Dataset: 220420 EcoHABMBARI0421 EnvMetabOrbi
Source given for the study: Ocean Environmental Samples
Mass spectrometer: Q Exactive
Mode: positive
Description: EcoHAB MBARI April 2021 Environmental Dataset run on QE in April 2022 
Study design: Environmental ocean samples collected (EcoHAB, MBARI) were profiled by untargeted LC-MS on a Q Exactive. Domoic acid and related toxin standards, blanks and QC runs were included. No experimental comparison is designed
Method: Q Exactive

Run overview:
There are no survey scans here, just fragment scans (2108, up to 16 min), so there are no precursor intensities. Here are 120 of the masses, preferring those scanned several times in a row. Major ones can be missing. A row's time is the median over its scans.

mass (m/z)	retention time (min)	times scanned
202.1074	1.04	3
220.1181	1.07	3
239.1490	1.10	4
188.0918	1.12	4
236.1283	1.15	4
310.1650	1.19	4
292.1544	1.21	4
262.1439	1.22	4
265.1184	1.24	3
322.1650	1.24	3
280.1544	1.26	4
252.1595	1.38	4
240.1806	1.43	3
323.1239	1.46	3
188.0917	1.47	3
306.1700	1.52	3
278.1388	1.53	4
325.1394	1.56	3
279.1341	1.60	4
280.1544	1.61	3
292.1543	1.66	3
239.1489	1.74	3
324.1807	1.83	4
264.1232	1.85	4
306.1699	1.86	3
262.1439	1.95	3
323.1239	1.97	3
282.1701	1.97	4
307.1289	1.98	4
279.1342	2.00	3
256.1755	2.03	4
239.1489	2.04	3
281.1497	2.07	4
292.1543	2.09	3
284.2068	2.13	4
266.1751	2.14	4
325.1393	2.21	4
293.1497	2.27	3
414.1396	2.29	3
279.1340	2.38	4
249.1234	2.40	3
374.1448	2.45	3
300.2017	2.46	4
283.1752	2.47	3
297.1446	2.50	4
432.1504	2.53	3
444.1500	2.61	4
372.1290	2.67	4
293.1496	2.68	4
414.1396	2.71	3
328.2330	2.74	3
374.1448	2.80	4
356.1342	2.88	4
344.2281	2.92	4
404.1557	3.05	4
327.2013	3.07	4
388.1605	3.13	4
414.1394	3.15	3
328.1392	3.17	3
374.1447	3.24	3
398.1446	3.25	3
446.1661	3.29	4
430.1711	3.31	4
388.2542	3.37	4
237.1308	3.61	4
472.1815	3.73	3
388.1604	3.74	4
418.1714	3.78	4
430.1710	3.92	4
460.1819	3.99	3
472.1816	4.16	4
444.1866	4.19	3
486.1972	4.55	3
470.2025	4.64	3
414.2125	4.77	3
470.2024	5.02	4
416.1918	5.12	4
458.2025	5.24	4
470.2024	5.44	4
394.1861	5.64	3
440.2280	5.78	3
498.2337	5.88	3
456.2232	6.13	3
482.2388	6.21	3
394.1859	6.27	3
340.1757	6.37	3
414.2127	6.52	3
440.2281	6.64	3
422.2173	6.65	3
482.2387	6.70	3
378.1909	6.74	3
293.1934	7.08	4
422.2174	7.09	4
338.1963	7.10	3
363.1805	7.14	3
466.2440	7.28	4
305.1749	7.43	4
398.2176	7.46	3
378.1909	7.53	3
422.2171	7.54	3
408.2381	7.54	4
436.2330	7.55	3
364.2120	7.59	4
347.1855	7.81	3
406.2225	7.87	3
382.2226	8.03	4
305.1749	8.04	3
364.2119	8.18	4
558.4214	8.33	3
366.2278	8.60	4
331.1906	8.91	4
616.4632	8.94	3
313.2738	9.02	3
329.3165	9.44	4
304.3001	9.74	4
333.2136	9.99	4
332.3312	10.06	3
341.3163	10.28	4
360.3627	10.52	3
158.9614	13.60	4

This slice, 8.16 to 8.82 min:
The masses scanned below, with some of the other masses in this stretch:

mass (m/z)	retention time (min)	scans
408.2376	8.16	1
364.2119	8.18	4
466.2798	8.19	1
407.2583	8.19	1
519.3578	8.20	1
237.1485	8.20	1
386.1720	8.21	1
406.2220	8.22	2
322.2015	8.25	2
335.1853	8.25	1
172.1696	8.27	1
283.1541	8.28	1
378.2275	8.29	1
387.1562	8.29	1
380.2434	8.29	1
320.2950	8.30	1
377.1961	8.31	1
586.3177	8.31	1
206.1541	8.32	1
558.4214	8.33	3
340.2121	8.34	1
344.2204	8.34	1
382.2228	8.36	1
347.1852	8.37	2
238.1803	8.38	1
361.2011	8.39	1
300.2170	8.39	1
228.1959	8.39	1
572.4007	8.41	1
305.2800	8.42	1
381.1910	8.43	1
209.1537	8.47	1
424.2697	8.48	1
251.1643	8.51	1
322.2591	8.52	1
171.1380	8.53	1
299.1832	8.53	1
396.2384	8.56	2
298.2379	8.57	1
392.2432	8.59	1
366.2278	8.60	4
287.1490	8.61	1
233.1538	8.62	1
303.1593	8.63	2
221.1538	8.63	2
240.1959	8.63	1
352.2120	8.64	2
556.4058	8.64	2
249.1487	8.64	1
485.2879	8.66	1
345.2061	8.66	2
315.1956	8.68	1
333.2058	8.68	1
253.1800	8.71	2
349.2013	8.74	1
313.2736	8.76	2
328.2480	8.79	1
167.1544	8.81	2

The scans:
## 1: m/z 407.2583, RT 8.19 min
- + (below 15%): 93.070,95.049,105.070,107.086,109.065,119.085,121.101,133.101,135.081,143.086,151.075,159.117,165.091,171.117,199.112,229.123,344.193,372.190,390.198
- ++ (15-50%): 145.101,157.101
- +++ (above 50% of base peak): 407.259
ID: Ion formula probably C27H35O3+.
Peaks: m/z 93.070 C7H9+; m/z 95.049 C6H7O+; m/z 105.070 C8H9+; m/z 107.086 C8H11+; m/z 109.065 C7H9O+; m/z 119.085 C9H11+; m/z 121.101 C9H13+; m/z 133.101 C10H13+; m/z 135.081 C9H11O+; m/z 143.086 C11H11+; m/z 145.101 C11H13+; m/z 151.075 C9H11O2+; m/z 157.101 C12H13+; m/z 159.117 C12H15+; m/z 165.091 C10H13O2+; m/z 171.117 C13H15+; m/z 199.112 C14H15O+; m/z 229.123 C15H17O2+ (C12H18O lost); m/z 407.259 precursor

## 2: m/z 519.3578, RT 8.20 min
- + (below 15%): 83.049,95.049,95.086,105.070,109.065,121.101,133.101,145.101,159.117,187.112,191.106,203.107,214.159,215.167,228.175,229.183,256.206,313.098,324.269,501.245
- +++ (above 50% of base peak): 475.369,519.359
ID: Ion C33H47N2O3+, likely [M+H]+ of C33H46N2O3; structure open.
Peaks: m/z 214.159 C15H20N+; m/z 229.183 C16H23N+•; m/z 256.206 C18H26N+; m/z 475.369 C32H47N2O+ (CO2 lost); m/z 519.359 precursor

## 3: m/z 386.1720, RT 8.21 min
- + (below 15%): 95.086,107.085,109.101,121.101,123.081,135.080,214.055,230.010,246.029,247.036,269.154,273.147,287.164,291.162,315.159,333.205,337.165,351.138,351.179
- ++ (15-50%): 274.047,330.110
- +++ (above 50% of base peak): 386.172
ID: Ion formula probably C21H28N3S2+.
Peaks: m/z 214.055 C12H10N2S+•; m/z 230.010 C12H8NS2+ (C9H20N2 lost); m/z 246.029 C12H10N2S2+•; m/z 247.036 C12H11N2S2+ (C9H17N lost); m/z 274.047 C13H12N3S2+ (C8H16 lost); m/z 330.110 C17H20N3S2+ (C4H8 lost); m/z 386.172 precursor

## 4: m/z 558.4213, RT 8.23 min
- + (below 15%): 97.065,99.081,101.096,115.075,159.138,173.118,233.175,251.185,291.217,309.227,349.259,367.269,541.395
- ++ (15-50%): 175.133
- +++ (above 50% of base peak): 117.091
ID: Tentatively PPG (9), CC(O)COC(C)COC(C)COC(C)COC(C)COC(C)COC(C)COC(C)COC(C)CO (C27H56O10, [M+NH4]+). Likely class: Organooxygen compounds.
Candidates for C27H56O10 [M+NH4]+, with the chance of each: PPG (9), CC(O)COC(C)COC(C)COC(C)COC(C)COC(C)COC(C)COC(C)COC(C)CO (0.67); none of these (0.33)
Peaks: m/z 115.075 C6H11O2+; m/z 117.091 C6H13O2+; m/z 175.133 C9H19O3+; m/z 233.175 C12H25O4+

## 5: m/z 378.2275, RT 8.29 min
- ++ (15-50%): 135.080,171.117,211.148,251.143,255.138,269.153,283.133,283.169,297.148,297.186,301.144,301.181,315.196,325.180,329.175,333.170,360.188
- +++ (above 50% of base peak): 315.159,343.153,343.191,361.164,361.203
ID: Ion C21H32NO5+, likely [M+NH4]+ of C21H28O5; structure open.
Peaks: m/z 135.080 C9H11O+; m/z 171.117 C13H15+; m/z 211.148 C16H19+ (C5H13NO5 lost); m/z 251.143 C18H19O+; m/z 269.153 C18H21O2+; m/z 283.133 C18H19O3+; m/z 283.169 C19H23O2+; m/z 297.148 C19H21O3+; m/z 297.186 C20H25O2+; m/z 301.144 C18H21O4+; m/z 301.181 C19H25O3+ (C2H7NO2 lost); m/z 315.159 C19H23O4+; m/z 315.196 C20H27O3+ (CH5NO2 lost); m/z 325.180 C21H25O3+ (2 H2O + NH3 lost); m/z 329.175 C20H25O4+; m/z 333.170 C19H25O5+ (C2H7N lost); m/z 343.191 C21H27O4+ (H2O + NH3 lost); m/z 361.203 C21H29O5+ (NH3 lost)

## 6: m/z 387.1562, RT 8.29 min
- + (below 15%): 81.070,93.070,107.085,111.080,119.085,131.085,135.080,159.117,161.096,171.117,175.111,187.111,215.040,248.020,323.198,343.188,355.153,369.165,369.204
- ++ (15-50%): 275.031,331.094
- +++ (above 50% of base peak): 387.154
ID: Ion formula probably C21H27N2OS2+.
Peaks: m/z 135.080 C9H11O+; m/z 215.040 C12H9NOS+•; m/z 248.020 C12H10NOS2+ (C9H17N lost); m/z 275.031 C13H11N2OS2+ (C8H16 lost); m/z 331.094 C17H19N2OS2+ (C4H8 lost); m/z 387.154 precursor

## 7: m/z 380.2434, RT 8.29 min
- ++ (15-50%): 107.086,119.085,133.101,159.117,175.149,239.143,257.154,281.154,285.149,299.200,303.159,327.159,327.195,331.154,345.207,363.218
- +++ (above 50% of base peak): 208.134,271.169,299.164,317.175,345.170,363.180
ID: The ion is C21H34NO5+.
Peaks: m/z 107.086 C8H11+; m/z 119.085 C9H11+; m/z 133.101 C10H13+; m/z 159.117 C12H15+; m/z 175.149 C13H19+; m/z 208.134 C12H18NO2+ (C9H16O3 lost); m/z 271.169 C18H23O2+; m/z 281.154 C19H21O2+; m/z 285.149 C18H21O3+; m/z 299.164 C19H23O3+; m/z 299.200 C20H27O2+; m/z 303.159 C18H23O4+; m/z 317.175 C19H25O4+; m/z 327.195 C21H27O3+ (2 H2O + NH3 lost); m/z 345.207 C21H29O4+ (H2O + NH3 lost); m/z 363.218 C21H31O5+ (NH3 lost)

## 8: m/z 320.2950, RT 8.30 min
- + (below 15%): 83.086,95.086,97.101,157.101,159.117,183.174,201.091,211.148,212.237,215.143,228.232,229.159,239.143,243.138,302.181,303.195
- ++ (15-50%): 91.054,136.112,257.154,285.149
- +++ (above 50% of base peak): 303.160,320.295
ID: Small ions: 136.112 C9H14N+, 97.101 C7H13+, 95.086 C7H11+, 91.054 C7H7+, 83.086 C6H11+. Commonly read as 91.054 (benzyl or tropylium), though other structures fit. No confident formula. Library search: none.

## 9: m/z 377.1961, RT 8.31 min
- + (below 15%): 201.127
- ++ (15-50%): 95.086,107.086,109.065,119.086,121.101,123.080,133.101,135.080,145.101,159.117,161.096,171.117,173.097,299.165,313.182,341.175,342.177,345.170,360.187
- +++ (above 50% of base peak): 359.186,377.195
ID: Ion C21H29O6+, likely [M+H]+ of C21H28O6; structure open. Likely class: Prenol lipids.
Peaks: m/z 95.086 C7H11+; m/z 107.086 C8H11+; m/z 109.065 C7H9O+; m/z 119.086 C9H11+; m/z 121.101 C9H13+; m/z 123.080 C8H11O+; m/z 133.101 C10H13+; m/z 135.080 C9H11O+; m/z 145.101 C11H13+; m/z 159.117 C12H15+; m/z 161.096 C11H13O+; m/z 171.117 C13H15+; m/z 173.097 C12H13O+; m/z 201.127 C14H17O+ (C7H12O5 lost); m/z 299.165 C19H23O3+ (C2H6O3 lost); m/z 341.175 C21H25O4+ (2 H2O lost); m/z 345.170 C20H25O5+ (CH4O lost); m/z 359.186 C21H27O5+ (H2O lost); m/z 377.195 precursor

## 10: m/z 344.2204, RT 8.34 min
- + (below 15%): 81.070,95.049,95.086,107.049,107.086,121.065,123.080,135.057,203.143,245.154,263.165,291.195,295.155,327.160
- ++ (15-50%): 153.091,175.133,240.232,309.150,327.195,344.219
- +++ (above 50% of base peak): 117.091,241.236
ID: Precursor loses NH3 to 327.195. Small ions: 153.091 C9H13O2+, 123.080 C8H11O+, 121.065 C8H9O+, 117.091 C6H13O2+, 107.086 C8H11+, 107.049 C7H7O+, 95.049 C6H7O+, 81.070 C6H9+. No confident formula. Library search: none.

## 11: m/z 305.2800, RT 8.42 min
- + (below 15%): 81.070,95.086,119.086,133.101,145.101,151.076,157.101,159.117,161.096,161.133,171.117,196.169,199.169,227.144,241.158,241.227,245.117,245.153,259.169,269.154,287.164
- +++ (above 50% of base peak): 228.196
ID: Small ions: 95.086 C7H11+, 81.070 C6H9+. Candidate ion formulas, none certain: C16H37N2O3+, score 0.19. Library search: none.

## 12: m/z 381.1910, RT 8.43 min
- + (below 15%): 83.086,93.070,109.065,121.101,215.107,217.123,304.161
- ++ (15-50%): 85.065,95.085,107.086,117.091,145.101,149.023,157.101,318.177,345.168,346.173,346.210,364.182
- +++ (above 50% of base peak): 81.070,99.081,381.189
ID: Ion C20H29O7+, likely [M+H]+ of C20H28O7; structure open.
Peaks: m/z 81.070 C6H9+; m/z 83.086 C6H11+; m/z 85.065 C5H9O+; m/z 93.070 C7H9+; m/z 95.085 C7H11+; m/z 99.081 C6H11O+; m/z 107.086 C8H11+; m/z 109.065 C7H9O+; m/z 117.091 C6H13O2+; m/z 121.101 C9H13+; m/z 145.101 C11H13+; m/z 149.023 C8H5O3+; m/z 157.101 C12H13+; m/z 215.107 C14H15O2+ (C6H14O5 lost); m/z 217.123 C14H17O2+ (C6H12O5 lost); m/z 381.189 precursor

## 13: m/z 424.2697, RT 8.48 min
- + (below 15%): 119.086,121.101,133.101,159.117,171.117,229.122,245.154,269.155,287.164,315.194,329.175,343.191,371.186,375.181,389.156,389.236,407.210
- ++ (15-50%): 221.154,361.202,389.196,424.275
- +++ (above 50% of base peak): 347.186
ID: Ion C23H38NO6+, likely [M+NH4]+ of C23H34O6; structure open.
Peaks: m/z 119.086 C9H11+; m/z 121.101 C9H13+; m/z 133.101 C10H13+; m/z 159.117 C12H15+; m/z 171.117 C13H15+; m/z 221.154 C14H21O2+; m/z 229.122 C15H17O2+; m/z 245.154 C16H21O2+ (C7H17NO4 lost); m/z 329.175 C20H25O4+; m/z 343.191 C21H27O4+; m/z 347.186 C20H27O5+; m/z 361.202 C21H29O5+

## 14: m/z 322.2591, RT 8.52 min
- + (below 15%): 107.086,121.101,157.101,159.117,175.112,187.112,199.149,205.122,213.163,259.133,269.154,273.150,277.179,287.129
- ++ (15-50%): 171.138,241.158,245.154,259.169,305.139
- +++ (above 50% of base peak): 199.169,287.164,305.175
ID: The ion is C16H36NO5+. Much of the strong signal is not assigned to this ion.

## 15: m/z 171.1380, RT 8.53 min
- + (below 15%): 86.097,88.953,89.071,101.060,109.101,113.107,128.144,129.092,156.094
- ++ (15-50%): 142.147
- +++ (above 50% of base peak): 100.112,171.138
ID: Ion C10H19O2+, likely [M+H]+ of C10H18O2; structure open. Much of the strong signal is not assigned to this ion.

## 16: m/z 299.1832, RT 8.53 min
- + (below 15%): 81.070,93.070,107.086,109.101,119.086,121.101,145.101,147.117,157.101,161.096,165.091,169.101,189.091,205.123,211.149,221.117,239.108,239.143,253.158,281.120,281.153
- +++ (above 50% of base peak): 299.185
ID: Small ions: 169.101 C13H13+, 157.101 C12H13+, 147.117 C11H15+, 145.101 C11H13+, 121.101 C9H13+, 119.086 C9H11+, 109.101 C8H13+, 107.086 C8H11+, 93.070 C7H9+, 81.070 C6H9+. No confident formula. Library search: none.

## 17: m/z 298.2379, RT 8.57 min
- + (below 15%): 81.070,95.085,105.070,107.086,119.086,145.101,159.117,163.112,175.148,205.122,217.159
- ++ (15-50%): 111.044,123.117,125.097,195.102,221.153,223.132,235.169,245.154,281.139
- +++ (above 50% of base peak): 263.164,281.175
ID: Ion formula probably C17H32NO3+.

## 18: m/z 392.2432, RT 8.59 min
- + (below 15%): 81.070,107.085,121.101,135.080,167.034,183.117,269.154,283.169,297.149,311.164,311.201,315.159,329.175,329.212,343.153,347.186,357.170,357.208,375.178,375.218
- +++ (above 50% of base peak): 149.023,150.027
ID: Ion formula probably C22H34NO5+.
Peaks: m/z 135.080 C9H11O+; m/z 149.023 C8H5O3+; m/z 167.034 C8H7O4+; m/z 283.169 C19H23O2+; m/z 297.149 C19H21O3+; m/z 311.164 C20H23O3+; m/z 311.201 C21H27O2+; m/z 315.159 C19H23O4+; m/z 329.175 C20H25O4+; m/z 375.218 C22H31O5+ (NH3 lost)

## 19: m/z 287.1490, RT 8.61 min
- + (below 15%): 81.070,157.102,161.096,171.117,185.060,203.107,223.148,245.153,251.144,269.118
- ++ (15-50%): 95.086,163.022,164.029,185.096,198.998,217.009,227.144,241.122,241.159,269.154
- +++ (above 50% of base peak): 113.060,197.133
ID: Ion formula probably C14H23O6+.

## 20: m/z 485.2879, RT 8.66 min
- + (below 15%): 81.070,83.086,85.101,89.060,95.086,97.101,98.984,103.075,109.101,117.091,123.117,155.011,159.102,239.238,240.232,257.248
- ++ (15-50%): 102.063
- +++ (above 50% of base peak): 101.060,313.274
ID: Probably LPG 16:0, C22H45O9P, as [M+H]+.
Peaks: m/z 81.070 C6H9+; m/z 85.101 C6H13+; m/z 95.086 C7H11+; m/z 101.060 C5H9O2+; m/z 109.101 C8H13+; m/z 313.274 C19H37O3+ (C3H9O6P lost)

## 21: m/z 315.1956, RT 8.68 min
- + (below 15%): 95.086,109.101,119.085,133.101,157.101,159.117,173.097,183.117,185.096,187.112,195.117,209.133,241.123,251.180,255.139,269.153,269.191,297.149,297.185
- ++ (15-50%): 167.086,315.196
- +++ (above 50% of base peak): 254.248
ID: Ion formula probably C20H27O3+. Much of the strong signal is not assigned to this ion.

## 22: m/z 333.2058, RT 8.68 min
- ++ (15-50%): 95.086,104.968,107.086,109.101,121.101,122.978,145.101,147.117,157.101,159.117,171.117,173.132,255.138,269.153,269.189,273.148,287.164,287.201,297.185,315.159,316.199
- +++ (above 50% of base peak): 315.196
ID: Precursor loses H2O to 315.196, 2 H2O to 297.185, CH2O2 to 287.201, C2H6O to 287.164. Small ions: 173.132 C13H17+, 171.117 C13H15+, 159.117 C12H15+, 157.101 C12H13+, 147.117 C11H15+, 145.101 C11H13+, 121.101 C9H13+, 109.101 C8H13+, 107.086 C8H11+, 95.086 C7H11+. No confident formula. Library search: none.

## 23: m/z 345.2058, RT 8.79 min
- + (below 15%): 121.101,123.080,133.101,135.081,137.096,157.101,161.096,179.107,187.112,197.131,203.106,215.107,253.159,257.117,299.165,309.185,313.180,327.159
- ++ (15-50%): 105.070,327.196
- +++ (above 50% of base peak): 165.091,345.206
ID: The ion is C21H29O4+.
Peaks: m/z 105.070 C8H9+; m/z 121.101 C9H13+; m/z 123.080 C8H11O+; m/z 133.101 C10H13+; m/z 135.081 C9H11O+; m/z 137.096 C9H13O+; m/z 157.101 C12H13+ (C9H16O4 lost); m/z 161.096 C11H13O+ (C10H16O3 lost); m/z 165.091 C10H13O2+ (C11H16O2 lost); m/z 179.107 C11H15O2+ (C10H14O2 lost); m/z 187.112 C13H15O+ (C8H14O3 lost); m/z 203.106 C13H15O2+ (C8H14O2 lost); m/z 215.107 C14H15O2+ (C7H14O2 lost); m/z 253.159 C18H21O+ (C3H8O3 lost); m/z 257.117 C16H17O3+ (C5H12O lost); m/z 299.165 C19H23O3+ (C2H6O lost); m/z 309.185 C21H25O2+ (2 H2O lost); m/z 313.180 C20H25O3+ (CH4O lost); m/z 327.196 C21H27O3+ (H2O lost); m/z 345.206 precursor

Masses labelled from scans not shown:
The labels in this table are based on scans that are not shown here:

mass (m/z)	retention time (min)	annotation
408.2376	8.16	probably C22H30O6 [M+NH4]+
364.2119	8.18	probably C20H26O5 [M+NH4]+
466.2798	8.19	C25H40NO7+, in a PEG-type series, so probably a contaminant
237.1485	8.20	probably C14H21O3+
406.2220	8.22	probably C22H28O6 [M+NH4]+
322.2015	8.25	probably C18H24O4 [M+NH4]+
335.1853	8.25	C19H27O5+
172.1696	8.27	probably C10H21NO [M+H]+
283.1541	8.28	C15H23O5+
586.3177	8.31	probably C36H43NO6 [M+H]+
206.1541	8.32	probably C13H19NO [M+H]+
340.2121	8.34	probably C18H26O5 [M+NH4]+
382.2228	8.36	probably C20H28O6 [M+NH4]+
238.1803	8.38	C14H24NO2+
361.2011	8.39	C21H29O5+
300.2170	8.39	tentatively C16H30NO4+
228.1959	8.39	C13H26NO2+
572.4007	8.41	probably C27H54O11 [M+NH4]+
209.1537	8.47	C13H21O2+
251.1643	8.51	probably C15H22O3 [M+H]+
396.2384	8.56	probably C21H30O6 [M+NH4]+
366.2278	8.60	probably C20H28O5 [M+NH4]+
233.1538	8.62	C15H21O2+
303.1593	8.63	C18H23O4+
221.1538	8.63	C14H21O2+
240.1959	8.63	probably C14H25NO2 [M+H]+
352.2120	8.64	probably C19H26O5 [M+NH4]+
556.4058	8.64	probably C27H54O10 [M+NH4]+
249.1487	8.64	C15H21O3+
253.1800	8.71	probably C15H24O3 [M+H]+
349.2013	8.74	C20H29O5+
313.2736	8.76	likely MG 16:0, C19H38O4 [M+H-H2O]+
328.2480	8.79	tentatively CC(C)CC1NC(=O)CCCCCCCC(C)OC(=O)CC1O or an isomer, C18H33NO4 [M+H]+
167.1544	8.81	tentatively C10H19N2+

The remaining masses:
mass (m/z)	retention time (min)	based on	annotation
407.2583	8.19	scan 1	tentatively C27H35O3+
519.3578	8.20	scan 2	probably C33H46N2O3 [M+H]+
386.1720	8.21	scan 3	tentatively C21H28N3S2+
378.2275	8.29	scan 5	probably C21H28O5 [M+NH4]+, in a PEG-type series, so probably a contaminant
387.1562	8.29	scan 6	tentatively C21H27N2OS2+
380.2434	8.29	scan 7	C21H34NO5+
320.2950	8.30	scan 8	unlabelled
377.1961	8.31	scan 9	probably C21H28O6 [M+H]+
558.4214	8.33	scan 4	tentatively PPG (9), C27H56O10 [M+NH4]+, usually a lab contaminant
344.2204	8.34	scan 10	unlabelled
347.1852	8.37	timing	probably [M+H-H2O]+ of the molecule that gives 382.2228 (C20H28O6)
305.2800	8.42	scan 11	unlabelled
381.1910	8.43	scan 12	probably C20H28O7 [M+H]+
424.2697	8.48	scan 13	probably C23H34O6 [M+NH4]+
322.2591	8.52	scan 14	probably C16H36NO5+ (the spectrum may be mixed)
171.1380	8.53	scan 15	probably C10H18O2 [M+H]+ (the spectrum may be mixed)
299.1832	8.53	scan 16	unlabelled
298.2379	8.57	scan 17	tentatively C17H32NO3+
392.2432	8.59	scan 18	tentatively C22H34NO5+
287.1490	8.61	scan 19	tentatively C14H23O6+
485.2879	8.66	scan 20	likely LPG 16:0, C22H45O9P [M+H]+
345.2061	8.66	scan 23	C21H29O4+
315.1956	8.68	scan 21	tentatively C20H27O3+ (the spectrum may be mixed)
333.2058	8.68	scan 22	unlabelled

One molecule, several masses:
- At 8.36 min, 2 masses probably come from one molecule, C20H28O6: 382.2228 [M+NH4]+ and 347.1852 [M+H-H2O]+.